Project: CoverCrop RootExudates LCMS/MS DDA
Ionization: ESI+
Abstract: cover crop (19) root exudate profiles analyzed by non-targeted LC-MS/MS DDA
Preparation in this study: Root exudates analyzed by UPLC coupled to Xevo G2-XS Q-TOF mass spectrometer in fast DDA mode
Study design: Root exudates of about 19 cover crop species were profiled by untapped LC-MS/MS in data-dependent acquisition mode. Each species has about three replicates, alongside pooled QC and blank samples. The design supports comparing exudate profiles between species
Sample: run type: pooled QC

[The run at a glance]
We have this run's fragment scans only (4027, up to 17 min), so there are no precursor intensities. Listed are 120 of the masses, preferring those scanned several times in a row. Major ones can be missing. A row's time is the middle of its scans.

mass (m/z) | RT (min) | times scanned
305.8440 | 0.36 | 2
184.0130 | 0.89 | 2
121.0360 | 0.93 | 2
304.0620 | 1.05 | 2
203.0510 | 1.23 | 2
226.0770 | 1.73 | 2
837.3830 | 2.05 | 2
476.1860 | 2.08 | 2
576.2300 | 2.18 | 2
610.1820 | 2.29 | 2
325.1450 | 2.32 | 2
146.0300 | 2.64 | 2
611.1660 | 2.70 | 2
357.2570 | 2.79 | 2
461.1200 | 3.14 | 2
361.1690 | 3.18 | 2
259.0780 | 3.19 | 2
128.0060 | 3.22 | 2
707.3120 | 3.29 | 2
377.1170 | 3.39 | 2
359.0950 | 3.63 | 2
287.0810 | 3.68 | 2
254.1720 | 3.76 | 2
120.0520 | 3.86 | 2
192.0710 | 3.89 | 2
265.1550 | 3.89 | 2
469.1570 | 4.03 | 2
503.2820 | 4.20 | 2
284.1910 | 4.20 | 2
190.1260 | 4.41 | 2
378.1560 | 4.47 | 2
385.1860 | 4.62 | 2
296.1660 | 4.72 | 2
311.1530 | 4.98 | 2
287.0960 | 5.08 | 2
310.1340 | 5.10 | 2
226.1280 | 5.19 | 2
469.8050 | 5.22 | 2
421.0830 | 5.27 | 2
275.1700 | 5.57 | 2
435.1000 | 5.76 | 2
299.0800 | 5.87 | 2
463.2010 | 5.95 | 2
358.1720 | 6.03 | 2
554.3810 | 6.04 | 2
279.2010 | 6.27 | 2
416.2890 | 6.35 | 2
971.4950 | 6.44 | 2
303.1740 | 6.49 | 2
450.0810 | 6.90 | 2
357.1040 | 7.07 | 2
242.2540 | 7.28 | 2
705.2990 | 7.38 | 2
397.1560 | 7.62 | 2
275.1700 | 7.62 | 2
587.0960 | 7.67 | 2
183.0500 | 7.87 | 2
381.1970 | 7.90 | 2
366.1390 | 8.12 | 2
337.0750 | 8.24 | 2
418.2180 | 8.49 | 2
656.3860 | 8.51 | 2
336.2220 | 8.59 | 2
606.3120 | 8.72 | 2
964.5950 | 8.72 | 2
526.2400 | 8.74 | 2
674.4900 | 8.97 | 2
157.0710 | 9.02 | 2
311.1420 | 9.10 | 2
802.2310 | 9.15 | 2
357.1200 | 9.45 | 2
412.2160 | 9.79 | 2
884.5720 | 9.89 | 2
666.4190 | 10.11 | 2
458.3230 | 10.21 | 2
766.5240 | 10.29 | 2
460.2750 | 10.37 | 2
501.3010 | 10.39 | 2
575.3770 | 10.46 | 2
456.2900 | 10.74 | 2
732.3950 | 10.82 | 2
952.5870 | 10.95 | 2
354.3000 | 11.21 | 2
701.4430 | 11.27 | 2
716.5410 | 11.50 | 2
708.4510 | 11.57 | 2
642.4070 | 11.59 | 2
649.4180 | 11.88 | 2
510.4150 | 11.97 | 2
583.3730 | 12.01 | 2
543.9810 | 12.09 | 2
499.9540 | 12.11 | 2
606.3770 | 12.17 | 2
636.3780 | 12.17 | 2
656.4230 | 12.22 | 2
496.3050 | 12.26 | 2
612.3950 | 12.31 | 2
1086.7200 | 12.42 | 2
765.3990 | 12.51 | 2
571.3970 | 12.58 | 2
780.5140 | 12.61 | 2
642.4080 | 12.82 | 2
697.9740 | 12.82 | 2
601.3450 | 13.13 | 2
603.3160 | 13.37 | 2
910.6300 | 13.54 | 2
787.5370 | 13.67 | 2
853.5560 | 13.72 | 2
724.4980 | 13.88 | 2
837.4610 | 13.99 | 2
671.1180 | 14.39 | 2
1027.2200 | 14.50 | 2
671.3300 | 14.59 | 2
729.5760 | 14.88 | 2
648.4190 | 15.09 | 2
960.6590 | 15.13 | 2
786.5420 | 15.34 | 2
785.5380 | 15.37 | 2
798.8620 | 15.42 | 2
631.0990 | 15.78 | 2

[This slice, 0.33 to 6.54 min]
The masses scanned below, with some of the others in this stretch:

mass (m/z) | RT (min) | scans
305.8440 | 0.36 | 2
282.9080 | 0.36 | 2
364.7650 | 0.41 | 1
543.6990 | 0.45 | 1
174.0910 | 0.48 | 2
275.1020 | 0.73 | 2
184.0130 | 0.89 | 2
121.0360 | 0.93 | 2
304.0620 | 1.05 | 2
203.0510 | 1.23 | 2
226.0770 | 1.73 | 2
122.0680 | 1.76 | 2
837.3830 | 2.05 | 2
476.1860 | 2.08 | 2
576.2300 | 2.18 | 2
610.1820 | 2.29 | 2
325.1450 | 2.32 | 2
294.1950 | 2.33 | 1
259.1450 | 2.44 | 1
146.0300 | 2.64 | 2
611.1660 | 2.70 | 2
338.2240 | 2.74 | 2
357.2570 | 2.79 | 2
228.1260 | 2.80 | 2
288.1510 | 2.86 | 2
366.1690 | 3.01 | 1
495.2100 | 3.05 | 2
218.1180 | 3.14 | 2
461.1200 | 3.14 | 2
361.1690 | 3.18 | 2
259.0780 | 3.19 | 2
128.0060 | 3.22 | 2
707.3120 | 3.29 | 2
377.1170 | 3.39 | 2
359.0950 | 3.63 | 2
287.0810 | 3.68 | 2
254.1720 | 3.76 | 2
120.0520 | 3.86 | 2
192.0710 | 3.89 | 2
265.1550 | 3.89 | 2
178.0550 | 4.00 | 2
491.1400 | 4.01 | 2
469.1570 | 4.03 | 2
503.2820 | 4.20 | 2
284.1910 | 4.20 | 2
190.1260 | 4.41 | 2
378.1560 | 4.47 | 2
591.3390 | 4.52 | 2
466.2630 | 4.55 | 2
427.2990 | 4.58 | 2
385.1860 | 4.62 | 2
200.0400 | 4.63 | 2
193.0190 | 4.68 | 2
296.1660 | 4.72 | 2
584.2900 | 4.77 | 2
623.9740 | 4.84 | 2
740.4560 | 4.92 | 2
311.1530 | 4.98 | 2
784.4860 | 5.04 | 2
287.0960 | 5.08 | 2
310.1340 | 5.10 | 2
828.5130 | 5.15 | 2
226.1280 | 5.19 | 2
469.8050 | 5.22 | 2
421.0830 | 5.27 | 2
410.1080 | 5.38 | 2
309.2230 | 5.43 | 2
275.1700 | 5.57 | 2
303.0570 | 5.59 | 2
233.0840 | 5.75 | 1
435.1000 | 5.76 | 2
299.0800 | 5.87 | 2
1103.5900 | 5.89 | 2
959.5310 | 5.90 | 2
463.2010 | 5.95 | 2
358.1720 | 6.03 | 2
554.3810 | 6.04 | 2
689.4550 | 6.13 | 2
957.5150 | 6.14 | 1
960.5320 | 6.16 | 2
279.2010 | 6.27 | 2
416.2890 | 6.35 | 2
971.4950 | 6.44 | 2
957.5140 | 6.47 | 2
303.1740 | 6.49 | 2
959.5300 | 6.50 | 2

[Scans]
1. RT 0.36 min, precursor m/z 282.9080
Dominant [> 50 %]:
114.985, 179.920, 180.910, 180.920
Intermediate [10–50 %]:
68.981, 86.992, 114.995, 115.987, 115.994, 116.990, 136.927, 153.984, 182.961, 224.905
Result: Likely inorganic or metal-containing ion.

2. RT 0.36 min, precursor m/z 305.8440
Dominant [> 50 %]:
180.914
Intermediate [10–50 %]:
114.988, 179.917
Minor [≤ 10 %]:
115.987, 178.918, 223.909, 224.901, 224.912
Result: Likely inorganic or metal-containing ion.

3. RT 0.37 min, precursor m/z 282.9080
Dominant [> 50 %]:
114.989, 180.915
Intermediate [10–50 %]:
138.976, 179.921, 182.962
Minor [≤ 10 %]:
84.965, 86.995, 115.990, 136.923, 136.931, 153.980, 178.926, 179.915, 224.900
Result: Likely inorganic or metal-containing ion.

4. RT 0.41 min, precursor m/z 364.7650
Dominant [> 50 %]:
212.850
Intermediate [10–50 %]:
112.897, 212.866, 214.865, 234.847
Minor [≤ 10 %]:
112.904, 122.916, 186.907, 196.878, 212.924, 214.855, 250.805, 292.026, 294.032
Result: Likely inorganic or metal-containing ion.

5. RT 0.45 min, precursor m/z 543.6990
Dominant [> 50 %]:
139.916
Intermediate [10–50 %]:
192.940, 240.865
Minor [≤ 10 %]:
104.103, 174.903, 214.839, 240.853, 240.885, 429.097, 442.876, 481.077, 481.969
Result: Likely inorganic or metal-containing ion.

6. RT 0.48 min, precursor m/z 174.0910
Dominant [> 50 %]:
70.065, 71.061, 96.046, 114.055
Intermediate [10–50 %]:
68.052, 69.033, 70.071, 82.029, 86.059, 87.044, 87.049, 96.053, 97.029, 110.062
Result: Best ion formula, uncertain: C11H12NO+. The call may need more than this one scan. Much of the strong signal is not assigned to this ion.

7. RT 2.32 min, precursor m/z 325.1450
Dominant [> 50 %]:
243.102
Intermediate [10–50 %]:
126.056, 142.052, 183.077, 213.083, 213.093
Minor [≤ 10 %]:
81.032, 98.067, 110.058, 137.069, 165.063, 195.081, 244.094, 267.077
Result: Best ion formula, uncertain: C20H21O4+.
Peak formulas, by exact mass: 243.102 C15H15O3+ loss of C5H6O; 213.093 C14H13O2+; 195.081 C14H11O+; 81.032 C5H5O+

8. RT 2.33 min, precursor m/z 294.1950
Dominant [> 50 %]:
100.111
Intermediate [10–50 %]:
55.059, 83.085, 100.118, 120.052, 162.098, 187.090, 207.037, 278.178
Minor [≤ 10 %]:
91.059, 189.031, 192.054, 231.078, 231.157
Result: Best ion formula, uncertain: C19H24N3+.
Peak formulas, by exact mass: 100.111 C6H14N+; 83.085 C6H11+
Possible structures for C19H23N3 [M+H]+ (probability): 38% Dabequine, CCN(CC)CCNc1ccnc2cc3ccccc3cc12; 62% other

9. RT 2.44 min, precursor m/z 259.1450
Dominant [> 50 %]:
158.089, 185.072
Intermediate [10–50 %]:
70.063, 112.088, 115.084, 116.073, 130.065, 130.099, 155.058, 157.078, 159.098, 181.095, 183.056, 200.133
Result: Best ion formula, uncertain: C15H19N2O2+. Much of the strong signal is not assigned to this ion.

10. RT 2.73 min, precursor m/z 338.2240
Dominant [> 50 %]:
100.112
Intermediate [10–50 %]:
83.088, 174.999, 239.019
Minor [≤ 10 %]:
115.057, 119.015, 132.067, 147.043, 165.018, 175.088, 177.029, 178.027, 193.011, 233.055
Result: Likely Metodesnitazene, CCN(CC)CCn1c(Cc2ccc(OC)cc2)nc2ccccc21 (C21H27N3O, [M+H]+).
Peak formulas, by exact mass: 175.088 C10H11N2O+; 100.112 C6H14N+ (*CCN(CC)CC)
Possible structures for C21H27N3O [M+H]+ (probability): 78% Metodesnitazene, CCN(CC)CCn1c(Cc2ccc(OC)cc2)nc2ccccc21; 22% other

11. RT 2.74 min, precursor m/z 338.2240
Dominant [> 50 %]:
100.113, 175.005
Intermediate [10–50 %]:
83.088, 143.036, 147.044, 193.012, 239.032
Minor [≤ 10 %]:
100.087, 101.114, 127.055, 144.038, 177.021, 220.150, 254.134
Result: C21H28N3O+; most likely C21H27N3O as [M+H]+. No structure assigned.
Peak formulas, by exact mass: 127.055 C10H7+; 100.113 C6H14N+; 100.087 C4H10N3+
Possible structures for C21H27N3O [M+H]+ (probability): 50% Metodesnitazene, CCN(CC)CCn1c(Cc2ccc(OC)cc2)nc2ccccc21; 50% other

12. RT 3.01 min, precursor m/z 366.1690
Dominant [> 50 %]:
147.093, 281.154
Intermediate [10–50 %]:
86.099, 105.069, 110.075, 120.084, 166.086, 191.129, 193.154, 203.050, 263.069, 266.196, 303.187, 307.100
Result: Best ion formula, uncertain: C20H25NNaO4+. This ion alone may not settle the call. Much of the strong signal is not assigned to this ion.

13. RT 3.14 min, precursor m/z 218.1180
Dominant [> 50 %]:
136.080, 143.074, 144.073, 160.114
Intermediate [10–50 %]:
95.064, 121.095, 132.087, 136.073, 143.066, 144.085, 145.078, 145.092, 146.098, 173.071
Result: Best ion formula, uncertain: C13H16NO2+. Much of the strong signal is not assigned to this ion.

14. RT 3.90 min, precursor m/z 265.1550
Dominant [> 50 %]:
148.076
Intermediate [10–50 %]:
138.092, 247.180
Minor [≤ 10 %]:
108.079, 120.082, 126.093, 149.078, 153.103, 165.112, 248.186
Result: Best ion formula, uncertain: C14H21N2O3+.
Peak formulas, by exact mass: 153.103 C8H13N2O+; 148.076 C9H10NO+; 138.092 C8H12NO+; 120.082 C8H10N+

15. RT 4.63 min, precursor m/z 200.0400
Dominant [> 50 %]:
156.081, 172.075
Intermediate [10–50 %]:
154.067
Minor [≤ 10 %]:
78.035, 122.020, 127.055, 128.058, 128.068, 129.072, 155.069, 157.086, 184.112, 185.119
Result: Likely calcium adduct ion: CaC5H12N4S+.

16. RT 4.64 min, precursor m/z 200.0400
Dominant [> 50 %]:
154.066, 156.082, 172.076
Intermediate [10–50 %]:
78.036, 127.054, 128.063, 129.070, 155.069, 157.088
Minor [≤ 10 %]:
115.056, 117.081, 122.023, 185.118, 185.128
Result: Likely calcium adduct ion: CaC5H12N4S+.

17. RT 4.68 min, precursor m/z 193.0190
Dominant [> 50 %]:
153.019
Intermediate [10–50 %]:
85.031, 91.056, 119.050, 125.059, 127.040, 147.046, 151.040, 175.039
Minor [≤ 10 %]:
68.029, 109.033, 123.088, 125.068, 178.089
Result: Likely calcium adduct ion: CaC9H8NNa+.

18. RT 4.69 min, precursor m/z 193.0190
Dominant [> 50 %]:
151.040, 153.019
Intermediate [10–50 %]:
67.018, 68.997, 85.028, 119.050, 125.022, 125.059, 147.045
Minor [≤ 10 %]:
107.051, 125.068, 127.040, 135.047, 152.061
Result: Likely calcium adduct ion: CaC9H8NNa+.

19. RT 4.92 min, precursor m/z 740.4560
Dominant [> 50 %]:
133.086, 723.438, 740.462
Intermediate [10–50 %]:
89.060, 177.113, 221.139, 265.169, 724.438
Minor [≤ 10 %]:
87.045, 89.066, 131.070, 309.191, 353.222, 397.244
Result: The ion is C32H70NO17+. Class: Organooxygen compounds.
Peak formulas, by exact mass: 740.462 precursor; 724.438 C31H66NO17+ loss of CH4; 723.438 C32H67O17+ loss of NH3; 397.244 C18H37O9+; 309.191 C14H29O7+; 221.139 C10H21O5+; 177.113 C8H17O4+; 133.086 C6H13O3+; 131.070 C6H11O3+; 89.060 C4H9O2+; 87.045 C4H7O2+

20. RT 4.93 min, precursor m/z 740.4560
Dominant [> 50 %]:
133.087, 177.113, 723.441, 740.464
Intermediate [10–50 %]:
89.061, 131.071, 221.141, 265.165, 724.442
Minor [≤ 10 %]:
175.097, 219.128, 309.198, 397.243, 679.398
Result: [M+NH4]+ of C32H66O17; best candidate, uncertain: HO-PEG16-OH, OCCOCCOCCOCCOCCOCCOCCOCCOCCOCCOCCOCCOCCOCCOCCOCCO. Class: Organooxygen compounds.
Peak formulas, by exact mass: 740.464 precursor; 723.441 C32H67O17+ loss of NH3; 397.243 C18H37O9+; 265.165 C12H25O6+; 177.113 C8H17O4+; 175.097 C8H15O4+; 133.087 C6H13O3+; 131.071 C6H11O3+; 89.061 C4H9O2+
Possible structures for C32H66O17 [M+NH4]+ (probability): 67% HO-PEG16-OH, OCCOCCOCCOCCOCCOCCOCCOCCOCCOCCOCCOCCOCCOCCOCCOCCO; 33% other

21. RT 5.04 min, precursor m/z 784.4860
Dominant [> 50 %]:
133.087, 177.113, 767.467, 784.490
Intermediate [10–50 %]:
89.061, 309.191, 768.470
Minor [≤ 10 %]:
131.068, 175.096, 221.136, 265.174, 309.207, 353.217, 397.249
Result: C34H74NO18+; most likely C34H70O18 as [M+NH4]+. No structure assigned.
Peak formulas, by exact mass: 784.490 precursor; 767.467 C34H71O18+ loss of NH3; 397.249 C29H33O+; 353.217 C16H33O8+; 309.207 C18H29O4+; 309.191 C14H29O7+; 221.136 C10H21O5+; 177.113 C8H17O4+; 175.096 C8H15O4+; 133.087 C6H13O3+; 89.061 C4H9O2+

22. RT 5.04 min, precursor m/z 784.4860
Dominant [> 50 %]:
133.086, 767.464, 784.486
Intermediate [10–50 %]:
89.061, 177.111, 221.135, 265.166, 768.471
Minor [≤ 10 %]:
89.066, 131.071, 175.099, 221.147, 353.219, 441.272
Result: C34H74NO18+; most likely C34H70O18 as [M+NH4]+. No structure assigned.
Peak formulas, by exact mass: 784.486 precursor; 767.464 C34H71O18+ loss of NH3; 353.219 C16H33O8+; 265.166 C12H25O6+; 177.111 C8H17O4+; 133.086 C6H13O3+; 131.071 C6H11O3+; 89.061 C4H9O2+

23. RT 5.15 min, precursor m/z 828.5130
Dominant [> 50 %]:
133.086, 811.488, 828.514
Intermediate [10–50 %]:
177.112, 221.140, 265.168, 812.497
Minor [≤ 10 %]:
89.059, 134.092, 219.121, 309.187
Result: [M+NH4]+ of C36H74O19; best candidate, uncertain: OCCOCCOCCOCCOCCOCCOCCOCCOCCOCCOCCOCCOCCOCCOCCOCCOCCOCCO. Class: Organooxygen compounds.
Peak formulas, by exact mass: 828.514 precursor; 811.488 C36H75O19+ loss of NH3; 309.187 C21H25O2+; 221.140 C10H21O5+; 219.121 C10H19O5+; 177.112 C8H17O4+; 133.086 C6H13O3+; 89.059 C4H9O2+
Possible structures for C36H74O19 [M+NH4]+ (probability): 62% OCCOCCOCCOCCOCCOCCOCCOCCOCCOCCOCCOCCOCCOCCOCCOCCOCCOCCO; 38% other

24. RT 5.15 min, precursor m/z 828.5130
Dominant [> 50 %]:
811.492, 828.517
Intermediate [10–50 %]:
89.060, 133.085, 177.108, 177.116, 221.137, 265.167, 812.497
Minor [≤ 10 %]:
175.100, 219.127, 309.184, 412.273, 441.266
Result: Best ion formula, uncertain: C36H78NO19+.
Peak formulas, by exact mass: 828.517 precursor; 811.492 C36H75O19+ loss of NH3; 412.273 C22H38NO6+; 309.184 C21H25O2+; 221.137 C10H21O5+; 133.085 C6H13O3+; 89.060 C4H9O2+

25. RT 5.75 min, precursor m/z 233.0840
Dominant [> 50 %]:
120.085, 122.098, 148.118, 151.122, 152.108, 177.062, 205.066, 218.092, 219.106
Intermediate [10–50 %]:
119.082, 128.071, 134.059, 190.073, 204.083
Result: Best ion formula, uncertain: C10H17O4S+. A better scan would help confirm this.

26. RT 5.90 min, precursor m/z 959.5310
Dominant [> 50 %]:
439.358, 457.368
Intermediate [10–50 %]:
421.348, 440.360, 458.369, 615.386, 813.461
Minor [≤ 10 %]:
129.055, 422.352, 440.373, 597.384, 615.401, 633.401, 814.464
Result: Best ion formula, uncertain: C48H79O19+. A better scan would help confirm this.
Peak formulas, by exact mass: 813.461 C42H69O15+; 615.386 C36H55O8+; 457.368 C30H49O3+; 439.358 C30H47O2+; 421.348 C30H45O+; 129.055 C6H9O3+
Possible structures for C48H78O19 [M+H]+ (probability): 16% CC1OC(OC2C(OC3C(OC4CCC5(C)C(CCC6(C)C5CC=C5C7CC(C)(CO)CC(O)C7(C)CCC56C)C4(C)CO)OC(C(=O)O)C(O)C3O)OC(CO)C(O)C2O)C(O)C(O)C1O; 5% soyasaponin A3, CC1OC(OC2C(OC3C(OC4CCC5(C)C(CCC6(C)C5CC=C5C7CC(C)(C)C(O)C(O)C7(C)CCC56C)C4(C)CO)OC(C(=O)O)C(O)C3O)OC(CO)C(O)C2O)C(O)C(O)C1O; 79% other

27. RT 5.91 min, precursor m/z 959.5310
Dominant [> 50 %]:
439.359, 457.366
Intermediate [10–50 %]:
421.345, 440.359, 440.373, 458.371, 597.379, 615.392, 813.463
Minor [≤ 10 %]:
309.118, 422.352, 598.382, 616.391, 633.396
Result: Best ion formula, uncertain: C48H79O19+. A better scan would help confirm this.
Peak formulas, by exact mass: 813.463 C42H69O15+; 633.396 C36H57O9+; 457.366 C30H49O3+; 439.359 C30H47O2+; 421.345 C30H45O+; 309.118 C12H21O9+
Possible structures for C48H78O19 [M+H]+ (probability): 16% CC1OC(OC2C(OC3C(OC4CCC5(C)C(CCC6(C)C5CC=C5C7CC(C)(CO)CC(O)C7(C)CCC56C)C4(C)CO)OC(C(=O)O)C(O)C3O)OC(CO)C(O)C2O)C(O)C(O)C1O; 5% soyasaponin A3, CC1OC(OC2C(OC3C(OC4CCC5(C)C(CCC6(C)C5CC=C5C7CC(C)(C)C(O)C(O)C7(C)CCC56C)C4(C)CO)OC(C(=O)O)C(O)C3O)OC(CO)C(O)C2O)C(O)C(O)C1O; 79% other

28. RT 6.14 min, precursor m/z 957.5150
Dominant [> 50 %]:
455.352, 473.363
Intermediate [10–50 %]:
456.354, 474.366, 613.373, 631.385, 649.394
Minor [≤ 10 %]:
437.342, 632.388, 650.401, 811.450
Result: C48H77O19+; most likely C48H76O19 as [M+H]+. No structure assigned. A better scan would help confirm this.
Peak formulas, by exact mass: 811.450 C42H67O15+; 613.373 C36H53O8+; 473.363 C30H49O4+; 455.352 C30H47O3+; 437.342 C30H45O2+

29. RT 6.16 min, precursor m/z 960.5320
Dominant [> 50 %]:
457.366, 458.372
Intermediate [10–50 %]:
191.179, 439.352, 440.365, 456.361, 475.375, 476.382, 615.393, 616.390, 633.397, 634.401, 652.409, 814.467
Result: Best ion formula, uncertain: C48H79O19+. The selected precursor is its M+1 isotope peak.

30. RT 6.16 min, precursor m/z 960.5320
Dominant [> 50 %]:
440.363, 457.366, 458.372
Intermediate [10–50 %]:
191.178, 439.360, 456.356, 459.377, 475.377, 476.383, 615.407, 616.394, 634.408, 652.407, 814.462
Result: Best ion formula, uncertain: C48H79O19+. The selected precursor is its M+1 isotope peak.

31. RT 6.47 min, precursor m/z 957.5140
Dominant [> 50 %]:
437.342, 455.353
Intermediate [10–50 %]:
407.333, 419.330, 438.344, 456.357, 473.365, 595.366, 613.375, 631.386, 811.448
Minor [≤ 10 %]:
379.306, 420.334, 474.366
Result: C48H77O19+; most likely C48H76O19 as [M+H]+. No structure assigned.
Peak formulas, by exact mass: 811.448 C42H67O15+; 473.365 C30H49O4+; 455.353 C30H47O3+; 437.342 C30H45O2+; 419.330 C30H43O+; 379.306 C20H43O6+

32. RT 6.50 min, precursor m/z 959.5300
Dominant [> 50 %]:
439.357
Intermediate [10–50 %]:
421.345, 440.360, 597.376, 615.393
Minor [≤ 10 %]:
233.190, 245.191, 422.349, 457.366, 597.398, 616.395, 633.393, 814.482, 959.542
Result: Best ion formula, uncertain: C48H79O19+. The call may need more than this one scan.
Peak formulas, by exact mass: 597.398 C33H57O9+; 597.376 C36H53O7+; 457.366 C30H49O3+; 439.357 C30H47O2+; 421.345 C30H45O+; 245.191 C17H25O+; 233.190 C16H25O+

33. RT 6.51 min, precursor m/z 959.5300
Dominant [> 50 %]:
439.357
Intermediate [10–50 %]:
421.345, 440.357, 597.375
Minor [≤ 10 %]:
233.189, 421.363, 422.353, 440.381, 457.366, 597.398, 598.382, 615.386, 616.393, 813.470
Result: Best ion formula, uncertain: C48H79O19+. The call may need more than this one scan.
Peak formulas, by exact mass: 813.470 C42H69O15+; 615.386 C36H55O8+; 597.398 C33H57O9+; 597.375 C36H53O7+; 457.366 C30H49O3+; 439.357 C30H47O2+; 421.363 C27H49O3+; 421.345 C30H45O+; 233.189 C16H25O+

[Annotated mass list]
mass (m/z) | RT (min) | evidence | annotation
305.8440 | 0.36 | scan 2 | probably an inorganic or metal-containing ion
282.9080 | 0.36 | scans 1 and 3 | probably an inorganic or metal-containing ion
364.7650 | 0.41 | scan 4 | probably an inorganic or metal-containing ion
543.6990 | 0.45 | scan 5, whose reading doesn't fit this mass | no label
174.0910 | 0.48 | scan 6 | tentatively C11H12NO+ (the spectrum may be mixed)
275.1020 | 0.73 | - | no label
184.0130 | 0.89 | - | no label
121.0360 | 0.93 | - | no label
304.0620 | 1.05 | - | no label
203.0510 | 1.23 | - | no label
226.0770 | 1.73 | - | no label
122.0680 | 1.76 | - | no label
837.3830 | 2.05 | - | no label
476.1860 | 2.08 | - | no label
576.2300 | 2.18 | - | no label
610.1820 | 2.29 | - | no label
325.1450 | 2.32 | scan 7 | tentatively C20H21O4+
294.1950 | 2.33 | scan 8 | tentatively C19H24N3+
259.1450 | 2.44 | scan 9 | tentatively C15H19N2O2+ (the spectrum may be mixed)
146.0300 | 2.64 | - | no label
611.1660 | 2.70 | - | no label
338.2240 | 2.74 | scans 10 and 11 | likely Metodesnitazene, C21H27N3O [M+H]+
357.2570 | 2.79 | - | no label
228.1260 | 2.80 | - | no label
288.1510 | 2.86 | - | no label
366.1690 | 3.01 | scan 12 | tentatively C20H25NNaO4+ (the spectrum may be mixed)
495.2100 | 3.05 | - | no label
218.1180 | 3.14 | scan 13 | tentatively C13H16NO2+ (the spectrum may be mixed)
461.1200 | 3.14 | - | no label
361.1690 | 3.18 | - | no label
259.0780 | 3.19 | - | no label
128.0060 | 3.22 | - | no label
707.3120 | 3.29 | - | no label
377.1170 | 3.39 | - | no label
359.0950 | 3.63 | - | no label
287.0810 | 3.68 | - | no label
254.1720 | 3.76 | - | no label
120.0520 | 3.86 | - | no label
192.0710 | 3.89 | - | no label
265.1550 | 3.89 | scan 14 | tentatively C14H21N2O3+
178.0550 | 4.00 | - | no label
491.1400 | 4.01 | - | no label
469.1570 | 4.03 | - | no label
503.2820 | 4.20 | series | likely a PEG-type polymer or detergent, in a series 44.026 Da apart in neutral mass
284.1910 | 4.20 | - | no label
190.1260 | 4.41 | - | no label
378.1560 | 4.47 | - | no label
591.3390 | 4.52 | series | likely a PEG-type polymer or detergent, in a series 44.026 Da apart in neutral mass
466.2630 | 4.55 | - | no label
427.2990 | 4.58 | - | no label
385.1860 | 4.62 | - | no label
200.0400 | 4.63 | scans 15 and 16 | probably a calcium adduct ion
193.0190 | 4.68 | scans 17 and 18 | probably a calcium adduct ion
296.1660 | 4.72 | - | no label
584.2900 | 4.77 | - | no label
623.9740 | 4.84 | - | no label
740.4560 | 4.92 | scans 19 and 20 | tentatively HO-PEG16-OH, C32H66O17 [M+NH4]+, usually a lab contaminant
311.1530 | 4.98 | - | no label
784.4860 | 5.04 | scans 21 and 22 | probably C34H70O18 [M+NH4]+, in a PEG-type series, so probably a contaminant
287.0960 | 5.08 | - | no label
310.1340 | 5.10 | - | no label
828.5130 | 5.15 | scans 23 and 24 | tentatively OCCOCCOCCOCCOCCOCCOCCOCCOCCOCCOCCOCCOCCOCCOCCOCCOCCOCCO, C36H74O19 [M+NH4]+, usually a lab contaminant
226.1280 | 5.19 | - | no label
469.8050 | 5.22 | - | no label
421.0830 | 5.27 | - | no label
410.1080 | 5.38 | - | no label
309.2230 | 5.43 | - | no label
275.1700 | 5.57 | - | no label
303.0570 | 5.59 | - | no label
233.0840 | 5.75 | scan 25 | tentatively C10H17O4S+
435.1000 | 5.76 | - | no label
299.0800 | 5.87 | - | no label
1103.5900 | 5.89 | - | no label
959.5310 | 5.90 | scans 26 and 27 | tentatively C48H79O19+
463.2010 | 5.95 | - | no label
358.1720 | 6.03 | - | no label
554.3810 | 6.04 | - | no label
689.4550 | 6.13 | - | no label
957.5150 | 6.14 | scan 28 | probably C48H76O19 [M+H]+
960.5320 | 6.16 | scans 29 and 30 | perhaps an isotope peak of C48H79O19+
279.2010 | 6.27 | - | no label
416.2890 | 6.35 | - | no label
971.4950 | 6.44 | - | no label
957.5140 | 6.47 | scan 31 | probably C48H76O19 [M+H]+
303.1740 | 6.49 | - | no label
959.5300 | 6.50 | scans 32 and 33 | tentatively C48H79O19+